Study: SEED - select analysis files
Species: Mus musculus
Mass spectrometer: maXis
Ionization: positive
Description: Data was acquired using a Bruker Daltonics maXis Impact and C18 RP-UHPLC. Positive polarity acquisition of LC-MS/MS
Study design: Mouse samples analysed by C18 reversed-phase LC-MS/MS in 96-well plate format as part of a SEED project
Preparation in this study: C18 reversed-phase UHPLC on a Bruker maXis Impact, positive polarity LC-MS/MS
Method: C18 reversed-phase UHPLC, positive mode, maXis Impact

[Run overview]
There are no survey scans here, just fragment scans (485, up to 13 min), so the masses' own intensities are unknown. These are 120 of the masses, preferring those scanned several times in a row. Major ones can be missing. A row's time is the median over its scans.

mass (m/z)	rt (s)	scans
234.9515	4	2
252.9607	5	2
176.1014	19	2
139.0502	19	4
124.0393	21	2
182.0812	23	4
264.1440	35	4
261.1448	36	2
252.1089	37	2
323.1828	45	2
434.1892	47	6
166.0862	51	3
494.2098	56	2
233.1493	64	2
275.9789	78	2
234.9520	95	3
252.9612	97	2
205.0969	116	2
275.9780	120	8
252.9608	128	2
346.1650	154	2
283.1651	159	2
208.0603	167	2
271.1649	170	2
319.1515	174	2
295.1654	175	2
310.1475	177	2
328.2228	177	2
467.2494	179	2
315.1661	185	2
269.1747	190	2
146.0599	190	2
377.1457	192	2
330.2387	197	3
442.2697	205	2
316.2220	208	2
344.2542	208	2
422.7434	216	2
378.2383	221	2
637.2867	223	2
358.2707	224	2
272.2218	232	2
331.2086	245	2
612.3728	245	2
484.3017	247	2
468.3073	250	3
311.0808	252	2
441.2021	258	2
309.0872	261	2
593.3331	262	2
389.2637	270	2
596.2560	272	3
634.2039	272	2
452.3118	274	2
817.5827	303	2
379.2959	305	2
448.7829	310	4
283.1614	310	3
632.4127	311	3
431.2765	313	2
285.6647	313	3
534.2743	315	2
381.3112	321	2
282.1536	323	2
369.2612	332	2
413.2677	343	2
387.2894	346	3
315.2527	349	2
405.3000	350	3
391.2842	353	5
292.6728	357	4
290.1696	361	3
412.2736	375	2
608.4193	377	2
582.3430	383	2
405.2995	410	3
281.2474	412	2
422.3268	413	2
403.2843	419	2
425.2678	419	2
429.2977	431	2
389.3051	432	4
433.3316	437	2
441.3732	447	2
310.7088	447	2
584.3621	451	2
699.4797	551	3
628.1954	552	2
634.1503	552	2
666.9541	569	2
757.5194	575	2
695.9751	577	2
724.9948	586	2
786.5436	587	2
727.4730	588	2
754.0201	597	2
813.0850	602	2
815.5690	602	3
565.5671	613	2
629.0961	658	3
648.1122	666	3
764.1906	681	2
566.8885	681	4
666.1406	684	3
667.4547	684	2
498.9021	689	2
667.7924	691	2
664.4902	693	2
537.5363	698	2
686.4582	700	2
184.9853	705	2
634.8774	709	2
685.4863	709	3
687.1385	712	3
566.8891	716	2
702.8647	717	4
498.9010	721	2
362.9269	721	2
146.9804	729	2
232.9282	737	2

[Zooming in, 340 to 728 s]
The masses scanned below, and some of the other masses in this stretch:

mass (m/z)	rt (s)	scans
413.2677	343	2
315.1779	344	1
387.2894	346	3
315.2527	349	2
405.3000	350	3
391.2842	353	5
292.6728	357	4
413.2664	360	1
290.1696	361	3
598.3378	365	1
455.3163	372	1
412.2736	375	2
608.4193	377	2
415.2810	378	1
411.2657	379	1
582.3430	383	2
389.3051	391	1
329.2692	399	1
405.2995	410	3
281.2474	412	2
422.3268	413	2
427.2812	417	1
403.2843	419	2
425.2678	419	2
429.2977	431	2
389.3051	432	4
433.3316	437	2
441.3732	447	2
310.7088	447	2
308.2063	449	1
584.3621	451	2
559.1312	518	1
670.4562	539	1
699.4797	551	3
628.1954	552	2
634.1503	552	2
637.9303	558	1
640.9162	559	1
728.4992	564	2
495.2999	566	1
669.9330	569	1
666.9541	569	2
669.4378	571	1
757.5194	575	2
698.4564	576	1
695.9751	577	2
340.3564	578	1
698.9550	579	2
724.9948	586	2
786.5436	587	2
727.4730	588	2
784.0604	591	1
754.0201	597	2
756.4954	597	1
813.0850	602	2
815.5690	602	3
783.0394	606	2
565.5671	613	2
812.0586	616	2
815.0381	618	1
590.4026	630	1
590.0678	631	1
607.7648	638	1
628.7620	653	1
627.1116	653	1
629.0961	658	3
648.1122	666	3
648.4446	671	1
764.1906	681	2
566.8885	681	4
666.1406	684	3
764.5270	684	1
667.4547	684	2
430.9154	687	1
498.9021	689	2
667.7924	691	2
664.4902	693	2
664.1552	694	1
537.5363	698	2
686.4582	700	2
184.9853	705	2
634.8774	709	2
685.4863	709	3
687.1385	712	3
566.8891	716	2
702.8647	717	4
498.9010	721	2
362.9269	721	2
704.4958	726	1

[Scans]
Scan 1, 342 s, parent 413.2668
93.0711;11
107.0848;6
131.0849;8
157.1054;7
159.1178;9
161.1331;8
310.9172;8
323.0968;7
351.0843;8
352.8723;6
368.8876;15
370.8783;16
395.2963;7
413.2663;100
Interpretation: Ion formula probably C24H38NaO4+. This scan alone may not settle the call.

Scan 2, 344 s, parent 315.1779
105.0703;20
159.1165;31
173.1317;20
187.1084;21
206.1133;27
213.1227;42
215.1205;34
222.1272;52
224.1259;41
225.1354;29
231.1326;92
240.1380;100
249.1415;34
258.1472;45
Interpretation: By mass alone: 159.1165 C12H15+, 105.0703 C8H9+.

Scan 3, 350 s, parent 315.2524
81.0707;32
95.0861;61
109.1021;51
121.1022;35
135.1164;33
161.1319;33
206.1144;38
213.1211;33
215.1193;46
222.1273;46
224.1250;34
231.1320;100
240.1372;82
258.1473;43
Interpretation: Ion formula probably C18H35O4+. Much of the strong signal is not assigned to this ion.

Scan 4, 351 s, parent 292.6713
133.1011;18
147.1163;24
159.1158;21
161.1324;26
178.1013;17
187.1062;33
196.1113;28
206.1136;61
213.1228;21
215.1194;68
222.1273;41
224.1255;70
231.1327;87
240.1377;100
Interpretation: Unassigned.

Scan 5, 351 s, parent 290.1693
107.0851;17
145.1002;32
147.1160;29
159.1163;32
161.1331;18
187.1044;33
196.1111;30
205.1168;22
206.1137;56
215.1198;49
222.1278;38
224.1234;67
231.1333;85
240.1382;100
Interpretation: By mass alone: 159.1163 C12H15+, 107.0851 C8H11+.

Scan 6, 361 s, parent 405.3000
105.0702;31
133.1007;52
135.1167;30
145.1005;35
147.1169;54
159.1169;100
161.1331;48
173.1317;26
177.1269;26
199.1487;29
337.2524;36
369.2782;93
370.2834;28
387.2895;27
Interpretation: Likely formula C25H40O4 ([M+H]+, ion C25H41O4+). Class: Steroids and steroid derivatives.
Peak formulas, by exact mass:
105.0702 C8H9+
133.1007 C10H13+
135.1167 C10H15+
145.1005 C11H13+
147.1169 C11H15+
159.1169 C12H15+
161.1331 C12H17+
173.1317 C13H17+
177.1269 C12H17O+
199.1487 C15H19+
337.2524 C24H33O+
369.2782 C25H37O2+ loss of 2 H2O
387.2895 C25H39O3+ loss of H2O
Possible structures for C25H40O4 [M+H]+ (probability):
COC(=O)CCC(C)C1CCC2C3C(=O)CC4CC(O)CCC4(C)C3CCC12C, p=0.24
COC(=O)CCC(C)C1CCC2C3CC(=O)C4CC(O)CCC4(C)C3CCC12C, p=0.08
other, p=0.68

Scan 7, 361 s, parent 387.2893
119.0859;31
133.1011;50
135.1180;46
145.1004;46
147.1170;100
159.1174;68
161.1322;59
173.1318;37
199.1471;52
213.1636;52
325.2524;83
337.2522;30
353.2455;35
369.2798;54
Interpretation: Comes out with scan 6, and together they fit one molecule, C25H40O4, as [M+H]+ there and [M+H-H2O]+ here. Going by this scan only: [M+H-2H2O]+ of C25H42O5; probably COC(=O)CCC(C)C1CCC2C3C(O)C(O)C4CC(O)CCC4(C)C3CCC12C or a near isomer. Class: Steroids and steroid derivatives.
Peak formulas, by exact mass:
119.0859 C9H11+
133.1011 C10H13+
145.1004 C11H13+
147.1170 C11H15+
159.1174 C12H15+
161.1322 C12H17+
173.1318 C13H17+
199.1471 C15H19+
213.1636 C16H21+
325.2524 C23H33O+ loss of C2H6O2
337.2522 C24H33O+
369.2798 C25H37O2+ loss of H2O
Possible structures (probability):
COC(=O)CCC(C)C1CCC2C3C(O)C(O)C4CC(O)CCC4(C)C3CCC12C as [M+H-2H2O]+, p=0.22
COC(=O)CCC(C)C1CCC2C3C(O)CC4(O)CC(O)CCC4(C)C3CCC12C as [M+H-2H2O]+, p=0.08
COC(=O)CCC(C)C1CCC2C3CC(=O)C4CC(O)CCC4(C)C3CCC12C as [M+H-H2O]+, p=0.04
other, p=0.66

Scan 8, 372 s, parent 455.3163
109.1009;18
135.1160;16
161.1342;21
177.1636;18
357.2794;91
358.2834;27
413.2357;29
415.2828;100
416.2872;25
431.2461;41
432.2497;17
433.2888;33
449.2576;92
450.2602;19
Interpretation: Ion formula probably C29H43O4+. This scan alone may not settle the call.

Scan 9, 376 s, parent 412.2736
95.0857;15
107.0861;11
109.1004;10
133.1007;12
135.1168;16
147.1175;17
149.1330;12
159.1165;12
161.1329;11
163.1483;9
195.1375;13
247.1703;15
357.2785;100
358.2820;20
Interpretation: By mass alone: 163.1483 C12H19+, 161.1329 C12H17+, 159.1165 C12H15+, 135.1168 C10H15+, 133.1007 C10H13+, 95.0857 C7H11+.

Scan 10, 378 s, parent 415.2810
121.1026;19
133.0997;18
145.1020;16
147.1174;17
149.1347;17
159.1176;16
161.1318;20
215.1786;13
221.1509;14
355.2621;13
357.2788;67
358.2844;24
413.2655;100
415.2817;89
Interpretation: The ion is C24H40NaO4+. Class: Steroids and steroid derivatives.
Peak formulas, by exact mass:
145.1020 C11H13+
147.1174 C11H15+
159.1176 C12H15+
161.1318 C12H17+
215.1786 C16H23+
221.1509 C12H22NaO2+
355.2621 C24H35O2+
357.2788 C24H37O2+
415.2817 precursor

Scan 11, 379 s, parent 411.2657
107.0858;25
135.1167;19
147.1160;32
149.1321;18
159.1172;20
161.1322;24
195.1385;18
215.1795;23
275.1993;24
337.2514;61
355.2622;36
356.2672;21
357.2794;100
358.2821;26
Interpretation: By mass alone: 161.1322 C12H17+, 159.1172 C12H15+, 149.1321 C11H17+, 135.1167 C10H15+, 107.0858 C8H11+.

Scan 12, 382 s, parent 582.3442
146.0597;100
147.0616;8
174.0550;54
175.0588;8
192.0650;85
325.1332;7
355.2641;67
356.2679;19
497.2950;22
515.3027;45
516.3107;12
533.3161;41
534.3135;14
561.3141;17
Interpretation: Likely formula C34H47NO7 ([M+H]+, ion C34H48NO7+). This scan alone may not settle the call.
Peak formulas, by exact mass:
146.0597 C9H8NO+
174.0550 C10H8NO2+
192.0650 C10H10NO3+
355.2641 C24H35O2+
515.3027 C33H41NO4+•
516.3107 C33H42NO4+
Possible structures for C34H47NO7 [M+H]+ (probability):
CC(CCC(=O)O)C1CCC2C3C(O)CC4CC(OC(=O)CC5C(=O)Nc6ccccc65)CCC4(C)C3CC(O)C12C (in silico), p=0.18
other, p=0.82

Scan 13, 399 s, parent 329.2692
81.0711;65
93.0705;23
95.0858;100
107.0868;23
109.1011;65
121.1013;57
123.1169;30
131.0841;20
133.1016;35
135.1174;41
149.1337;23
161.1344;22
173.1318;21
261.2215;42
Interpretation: Tentatively the lipid FA 18:1;O2 methyl ester (C19H36O4, [M+H]+).
Peak formulas, by exact mass:
93.0705 C7H9+
95.0858 C7H11+
109.1011 C8H13+
121.1013 C9H13+
123.1169 C9H15+
133.1016 C10H13+
135.1174 C10H15+
173.1318 C13H17+
261.2215 C18H29O+

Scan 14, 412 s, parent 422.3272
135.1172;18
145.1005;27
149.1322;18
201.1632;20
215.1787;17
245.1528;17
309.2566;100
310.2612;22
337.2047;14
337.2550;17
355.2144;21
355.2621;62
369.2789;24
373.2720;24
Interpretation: [M+NH4]+ of C25H40O4; probably methyl (3alpha)-3-hydroxy-12-oxocholan-24-oate, COC(=O)CCC(C)C1CCC2C3CCC4CC(O)CCC4(C)C3CC(=O)C12C or a near isomer. Class: Steroids and steroid derivatives.
Peak formulas, by exact mass:
135.1172 C10H15+
145.1005 C11H13+
149.1322 C11H17+
201.1632 C15H21+
215.1787 C16H23+
309.2566 C23H33+
355.2621 C24H35O2+
369.2789 C25H37O2+ loss of 2 H2O + NH3
Possible structures for C25H40O4 [M+NH4]+ (probability):
methyl (3alpha)-3-hydroxy-12-oxocholan-24-oate, COC(=O)CCC(C)C1CCC2C3CCC4CC(O)CCC4(C)C3CC(=O)C12C, p=0.34
COC1CCC2(C)C(CCC3C2CC(=O)C2(C)C(C(C)CCC(=O)O)CCC32)C1, p=0.09
COC(=O)CCC(C)C1CCC2C3CCC4CCCCC4(C)C3C(O)C(=O)C12C, p=0.03
other, p=0.54

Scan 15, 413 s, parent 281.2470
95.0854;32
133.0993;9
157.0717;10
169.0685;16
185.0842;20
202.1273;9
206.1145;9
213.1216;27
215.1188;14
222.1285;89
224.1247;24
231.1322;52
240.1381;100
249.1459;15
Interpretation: Ion formula probably C18H33O2+. This scan alone may not settle the call. Much of the strong signal is not assigned to this ion.

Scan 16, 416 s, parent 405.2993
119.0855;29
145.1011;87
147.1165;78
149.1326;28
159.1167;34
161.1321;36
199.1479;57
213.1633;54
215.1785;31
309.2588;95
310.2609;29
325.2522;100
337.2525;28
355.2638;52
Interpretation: Comes out with scan 14, and the two masses fit one molecule, C25H40O4, as [M+NH4]+ there and [M+H]+ here. Tentatively methyl (3alpha)-3-hydroxy-12-oxocholan-24-oate, COC(=O)CCC(C)C1CCC2C3CCC4CC(O)CCC4(C)C3CC(=O)C12C (C25H40O4, [M+H]+). Class: Steroids and steroid derivatives.
Peak formulas, by exact mass:
119.0855 C9H11+
145.1011 C11H13+
147.1165 C11H15+
149.1326 C11H17+
159.1167 C12H15+
161.1321 C12H17+
199.1479 C15H19+
213.1633 C16H21+
215.1785 C16H23+
325.2522 C23H33O+
337.2525 C24H33O+
355.2638 C24H35O2+
Possible structures for C25H40O4 [M+H]+ (probability):
methyl (3alpha)-3-hydroxy-12-oxocholan-24-oate, COC(=O)CCC(C)C1CCC2C3CCC4CC(O)CCC4(C)C3CC(=O)C12C, p=0.60
7b-Hydroxy-3-oxo-5b-cholan-24-oate, COC(=O)CCC(C)C1CCC2C3C(O)CC4CC(=O)CCC4(C)C3CCC12C, p=0.07
COC(=O)CCC(C)C1CCC2C3CCC4CCCCC4(C)C3C(O)C(=O)C12C, p=0.07
COC1CCC2(C)C(CCC3C2CC(=O)C2(C)C(C(C)CCC(=O)O)CCC32)C1, p=0.03
other, p=0.23

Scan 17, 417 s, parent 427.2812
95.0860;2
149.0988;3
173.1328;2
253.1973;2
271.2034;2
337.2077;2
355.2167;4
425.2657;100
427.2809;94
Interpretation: Comes out with scan 14, and together they fit one molecule, C25H40O4, as [M+NH4]+ there and [M+Na]+ here. So this ion is probably C25H40NaO4+.

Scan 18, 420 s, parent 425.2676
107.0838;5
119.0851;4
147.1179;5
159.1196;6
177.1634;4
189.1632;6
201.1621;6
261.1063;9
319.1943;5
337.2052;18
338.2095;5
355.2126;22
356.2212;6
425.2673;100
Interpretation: Ion formula probably C25H38NaO4+. This ion alone may not settle the call.

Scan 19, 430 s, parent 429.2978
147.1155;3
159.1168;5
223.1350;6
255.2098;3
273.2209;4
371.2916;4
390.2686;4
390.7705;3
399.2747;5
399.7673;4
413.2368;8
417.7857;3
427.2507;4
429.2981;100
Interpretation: By mass alone: 159.1168 C12H15+.

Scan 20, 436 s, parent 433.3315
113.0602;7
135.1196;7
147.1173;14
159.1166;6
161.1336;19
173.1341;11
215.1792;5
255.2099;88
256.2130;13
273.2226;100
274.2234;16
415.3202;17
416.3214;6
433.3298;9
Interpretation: Ion formula probably C27H45O4+. This spectrum alone may not be enough to confirm it.

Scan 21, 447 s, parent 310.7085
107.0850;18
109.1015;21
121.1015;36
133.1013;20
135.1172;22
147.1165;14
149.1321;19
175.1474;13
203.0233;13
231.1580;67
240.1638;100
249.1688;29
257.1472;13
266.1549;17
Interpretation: By mass alone: 109.1015 C8H13+, 107.0850 C8H11+.

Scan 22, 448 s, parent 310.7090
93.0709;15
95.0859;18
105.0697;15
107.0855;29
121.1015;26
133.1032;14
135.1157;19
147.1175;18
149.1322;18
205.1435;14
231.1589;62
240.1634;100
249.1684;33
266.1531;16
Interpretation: By mass alone: 107.0855 C8H11+, 105.0697 C8H9+, 95.0859 C7H11+.

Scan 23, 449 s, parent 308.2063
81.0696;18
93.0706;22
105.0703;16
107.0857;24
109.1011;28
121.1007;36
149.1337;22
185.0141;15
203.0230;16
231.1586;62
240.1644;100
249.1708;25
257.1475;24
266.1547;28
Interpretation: By mass alone: 107.0857 C8H11+, 105.0703 C8H9+, 81.0696 C6H9+.

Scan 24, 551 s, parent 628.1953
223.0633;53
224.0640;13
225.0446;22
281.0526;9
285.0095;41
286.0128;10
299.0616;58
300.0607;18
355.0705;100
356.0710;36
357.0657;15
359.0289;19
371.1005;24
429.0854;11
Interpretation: Reads as siloxane background ion.

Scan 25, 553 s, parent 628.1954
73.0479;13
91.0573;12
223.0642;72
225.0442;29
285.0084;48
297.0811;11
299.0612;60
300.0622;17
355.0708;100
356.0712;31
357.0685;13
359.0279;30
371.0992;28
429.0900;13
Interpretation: Unassigned.

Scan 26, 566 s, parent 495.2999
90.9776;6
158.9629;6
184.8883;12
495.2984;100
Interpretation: The ion is C29H45NaO3P+. This ion alone may not settle the call.

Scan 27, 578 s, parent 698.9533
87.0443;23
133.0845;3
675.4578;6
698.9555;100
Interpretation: Reads as siloxane background ion. This scan alone may not settle the call.

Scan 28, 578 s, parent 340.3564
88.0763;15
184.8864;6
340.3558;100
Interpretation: Ion formula probably C22H46NO+.
Peak formulas, by exact mass:
88.0763 C4H10NO+
340.3558 precursor

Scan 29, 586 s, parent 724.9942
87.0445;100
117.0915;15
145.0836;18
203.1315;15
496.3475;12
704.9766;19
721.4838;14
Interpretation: By mass alone: 117.0915 C6H13O2+, 87.0445 C4H7O2+.

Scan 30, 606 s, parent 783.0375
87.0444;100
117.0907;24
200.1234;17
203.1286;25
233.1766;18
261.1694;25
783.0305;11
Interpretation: By mass alone: 117.0907 C6H13O2+, 87.0444 C4H7O2+.

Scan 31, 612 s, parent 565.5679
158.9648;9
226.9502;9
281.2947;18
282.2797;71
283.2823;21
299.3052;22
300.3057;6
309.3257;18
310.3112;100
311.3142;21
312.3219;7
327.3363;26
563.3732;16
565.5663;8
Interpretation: [M+H]+ of C36H72N2O2; probably N-[2-(hexadecanoylamino)ethyl]octadecanamide, CCCCCCCCCCCCCCCCCC(=O)NCCNC(=O)CCCCCCCCCCCCCCC or a near isomer.
Peak formulas, by exact mass:
281.2947 C18H37N2+
282.2797 C18H36NO+
299.3052 C18H39N2O+
309.3257 C20H41N2+
310.3112 C20H40NO+
327.3363 C20H43N2O+
565.5663 precursor

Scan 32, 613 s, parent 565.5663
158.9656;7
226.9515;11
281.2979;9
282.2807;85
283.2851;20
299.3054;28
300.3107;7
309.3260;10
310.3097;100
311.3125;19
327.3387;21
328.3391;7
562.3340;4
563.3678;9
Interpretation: The ion is C36H73N2O2+. This scan alone may not settle the call.

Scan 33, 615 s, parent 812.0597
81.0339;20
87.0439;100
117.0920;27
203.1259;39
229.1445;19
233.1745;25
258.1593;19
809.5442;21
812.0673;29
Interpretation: By mass alone: 87.0439 C4H7O2+, 81.0339 C5H5O+.

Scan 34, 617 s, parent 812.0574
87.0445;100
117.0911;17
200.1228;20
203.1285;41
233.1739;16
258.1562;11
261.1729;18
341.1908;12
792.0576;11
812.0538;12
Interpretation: By mass alone: 117.0911 C6H13O2+, 87.0445 C4H7O2+.

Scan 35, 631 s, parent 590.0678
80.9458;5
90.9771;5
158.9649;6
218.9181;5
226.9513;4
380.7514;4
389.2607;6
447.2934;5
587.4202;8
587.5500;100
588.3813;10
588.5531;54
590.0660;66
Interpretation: Reads as inorganic or metal-containing ion. This scan alone may not settle the call.

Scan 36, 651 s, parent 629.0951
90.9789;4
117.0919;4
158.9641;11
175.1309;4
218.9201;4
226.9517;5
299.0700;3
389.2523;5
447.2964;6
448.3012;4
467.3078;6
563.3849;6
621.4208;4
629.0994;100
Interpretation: Reads as inorganic or metal-containing ion. This scan alone may not settle the call.

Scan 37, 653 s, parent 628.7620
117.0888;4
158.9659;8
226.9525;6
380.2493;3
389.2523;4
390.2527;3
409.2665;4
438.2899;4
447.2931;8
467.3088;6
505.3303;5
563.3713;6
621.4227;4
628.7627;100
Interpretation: Reads as inorganic or metal-containing ion. This scan alone may not settle the call.

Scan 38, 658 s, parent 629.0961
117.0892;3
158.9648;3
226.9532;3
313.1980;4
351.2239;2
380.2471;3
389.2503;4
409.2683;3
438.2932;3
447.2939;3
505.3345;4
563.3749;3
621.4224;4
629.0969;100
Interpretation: Reads as inorganic or metal-containing ion. This scan alone may not settle the call.

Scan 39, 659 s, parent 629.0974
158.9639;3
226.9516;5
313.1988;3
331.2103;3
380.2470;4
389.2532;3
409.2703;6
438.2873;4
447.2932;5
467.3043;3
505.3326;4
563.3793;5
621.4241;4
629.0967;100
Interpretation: Reads as inorganic or metal-containing ion. This scan alone may not settle the call.

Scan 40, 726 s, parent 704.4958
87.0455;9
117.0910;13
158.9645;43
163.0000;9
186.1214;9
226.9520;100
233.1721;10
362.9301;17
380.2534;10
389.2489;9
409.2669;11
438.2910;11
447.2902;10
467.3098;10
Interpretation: By mass alone: 117.0910 C6H13O2+.

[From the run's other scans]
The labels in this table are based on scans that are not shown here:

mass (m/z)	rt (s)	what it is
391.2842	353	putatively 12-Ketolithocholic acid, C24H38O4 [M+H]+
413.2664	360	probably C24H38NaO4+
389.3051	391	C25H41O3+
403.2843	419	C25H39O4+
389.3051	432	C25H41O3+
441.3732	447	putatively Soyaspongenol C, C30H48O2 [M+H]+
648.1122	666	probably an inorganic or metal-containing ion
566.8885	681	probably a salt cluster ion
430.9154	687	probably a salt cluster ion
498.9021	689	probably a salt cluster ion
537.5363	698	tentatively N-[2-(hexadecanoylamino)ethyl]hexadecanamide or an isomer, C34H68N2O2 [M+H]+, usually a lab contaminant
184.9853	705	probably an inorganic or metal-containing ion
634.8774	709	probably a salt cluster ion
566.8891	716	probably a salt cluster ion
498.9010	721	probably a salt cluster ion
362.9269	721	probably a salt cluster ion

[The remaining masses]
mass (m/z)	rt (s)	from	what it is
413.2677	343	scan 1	tentatively C24H38NaO4+
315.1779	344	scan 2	unlabelled
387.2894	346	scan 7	likely COC(=O)CCC(C)C1CCC2C3C(O)C(O)C4CC(O)CCC4(C)C3CCC12C or an isomer, C25H42O5 [M+H-2H2O]+
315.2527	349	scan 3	tentatively C18H35O4+ (the spectrum may be mixed)
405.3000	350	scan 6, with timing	probably [M+H-H2O]+ of the molecule that gives 387.2894 (C25H42O5)
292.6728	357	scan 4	unlabelled
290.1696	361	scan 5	unlabelled
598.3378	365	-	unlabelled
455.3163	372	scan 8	tentatively C29H43O4+
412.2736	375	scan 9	unlabelled
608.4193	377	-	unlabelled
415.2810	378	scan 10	C24H40NaO4+
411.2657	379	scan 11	unlabelled
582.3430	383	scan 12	probably C34H47NO7 [M+H]+
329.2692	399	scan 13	tentatively FA 18:1;O2 methyl ester, C19H36O4 [M+H]+
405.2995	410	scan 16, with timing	probably [M+H]+ of the molecule that gives 422.3268 (C25H40O4)
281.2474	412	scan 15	tentatively C18H33O2+ (the spectrum may be mixed)
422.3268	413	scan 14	likely methyl (3alpha)-3-hydroxy-12-oxocholan-24-oate or an isomer, C25H40O4 [M+NH4]+
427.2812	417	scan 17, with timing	probably [M+Na]+ of the molecule that gives 422.3268 (C25H40O4)
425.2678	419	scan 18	tentatively C25H38NaO4+
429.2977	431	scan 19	unlabelled
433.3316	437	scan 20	tentatively C27H45O4+
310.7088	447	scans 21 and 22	unlabelled
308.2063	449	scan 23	unlabelled
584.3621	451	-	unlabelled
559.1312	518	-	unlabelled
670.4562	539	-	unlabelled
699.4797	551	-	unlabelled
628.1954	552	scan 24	probably a siloxane background ion
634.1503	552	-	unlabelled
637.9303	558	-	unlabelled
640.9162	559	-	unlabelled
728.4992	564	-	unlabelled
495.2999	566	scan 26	probably C29H45NaO3P+
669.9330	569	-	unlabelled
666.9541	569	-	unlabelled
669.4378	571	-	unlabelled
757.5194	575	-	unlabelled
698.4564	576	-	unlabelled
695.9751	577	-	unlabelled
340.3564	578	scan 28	tentatively C22H46NO+
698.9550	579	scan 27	probably a siloxane background ion
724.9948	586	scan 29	unlabelled
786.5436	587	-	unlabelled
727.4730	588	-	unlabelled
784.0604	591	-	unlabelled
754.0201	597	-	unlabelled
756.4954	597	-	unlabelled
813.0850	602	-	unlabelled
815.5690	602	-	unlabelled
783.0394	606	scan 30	unlabelled
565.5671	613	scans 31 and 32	likely N-[2-(hexadecanoylamino)ethyl]octadecanamide or an isomer, C36H72N2O2 [M+H]+, usually a lab contaminant
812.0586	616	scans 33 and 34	unlabelled
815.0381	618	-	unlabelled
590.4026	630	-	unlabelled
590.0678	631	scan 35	probably an inorganic or metal-containing ion
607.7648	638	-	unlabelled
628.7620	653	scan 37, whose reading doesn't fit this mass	unlabelled
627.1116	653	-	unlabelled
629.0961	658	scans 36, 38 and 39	probably an inorganic or metal-containing ion
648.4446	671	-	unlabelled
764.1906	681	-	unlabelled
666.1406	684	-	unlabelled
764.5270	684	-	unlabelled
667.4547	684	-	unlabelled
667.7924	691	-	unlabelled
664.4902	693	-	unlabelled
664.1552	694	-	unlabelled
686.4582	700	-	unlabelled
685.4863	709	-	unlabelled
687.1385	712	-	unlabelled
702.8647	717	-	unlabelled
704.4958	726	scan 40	unlabelled

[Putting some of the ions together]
- At 346 s, 2 masses probably come from one molecule, likely COC(=O)CCC(C)C1CCC2C3C(O)C(O)C4CC(O)CCC4(C)C3CCC12C or an isomer (C25H42O5): 387.2894 [M+H-2H2O]+ and 405.3000 [M+H-H2O]+.
- At 413 s, 3 masses probably come from one molecule, likely methyl (3alpha)-3-hydroxy-12-oxocholan-24-oate or an isomer (C25H40O4): 422.3268 [M+NH4]+, 405.2995 [M+H]+ and 427.2812 [M+Na]+.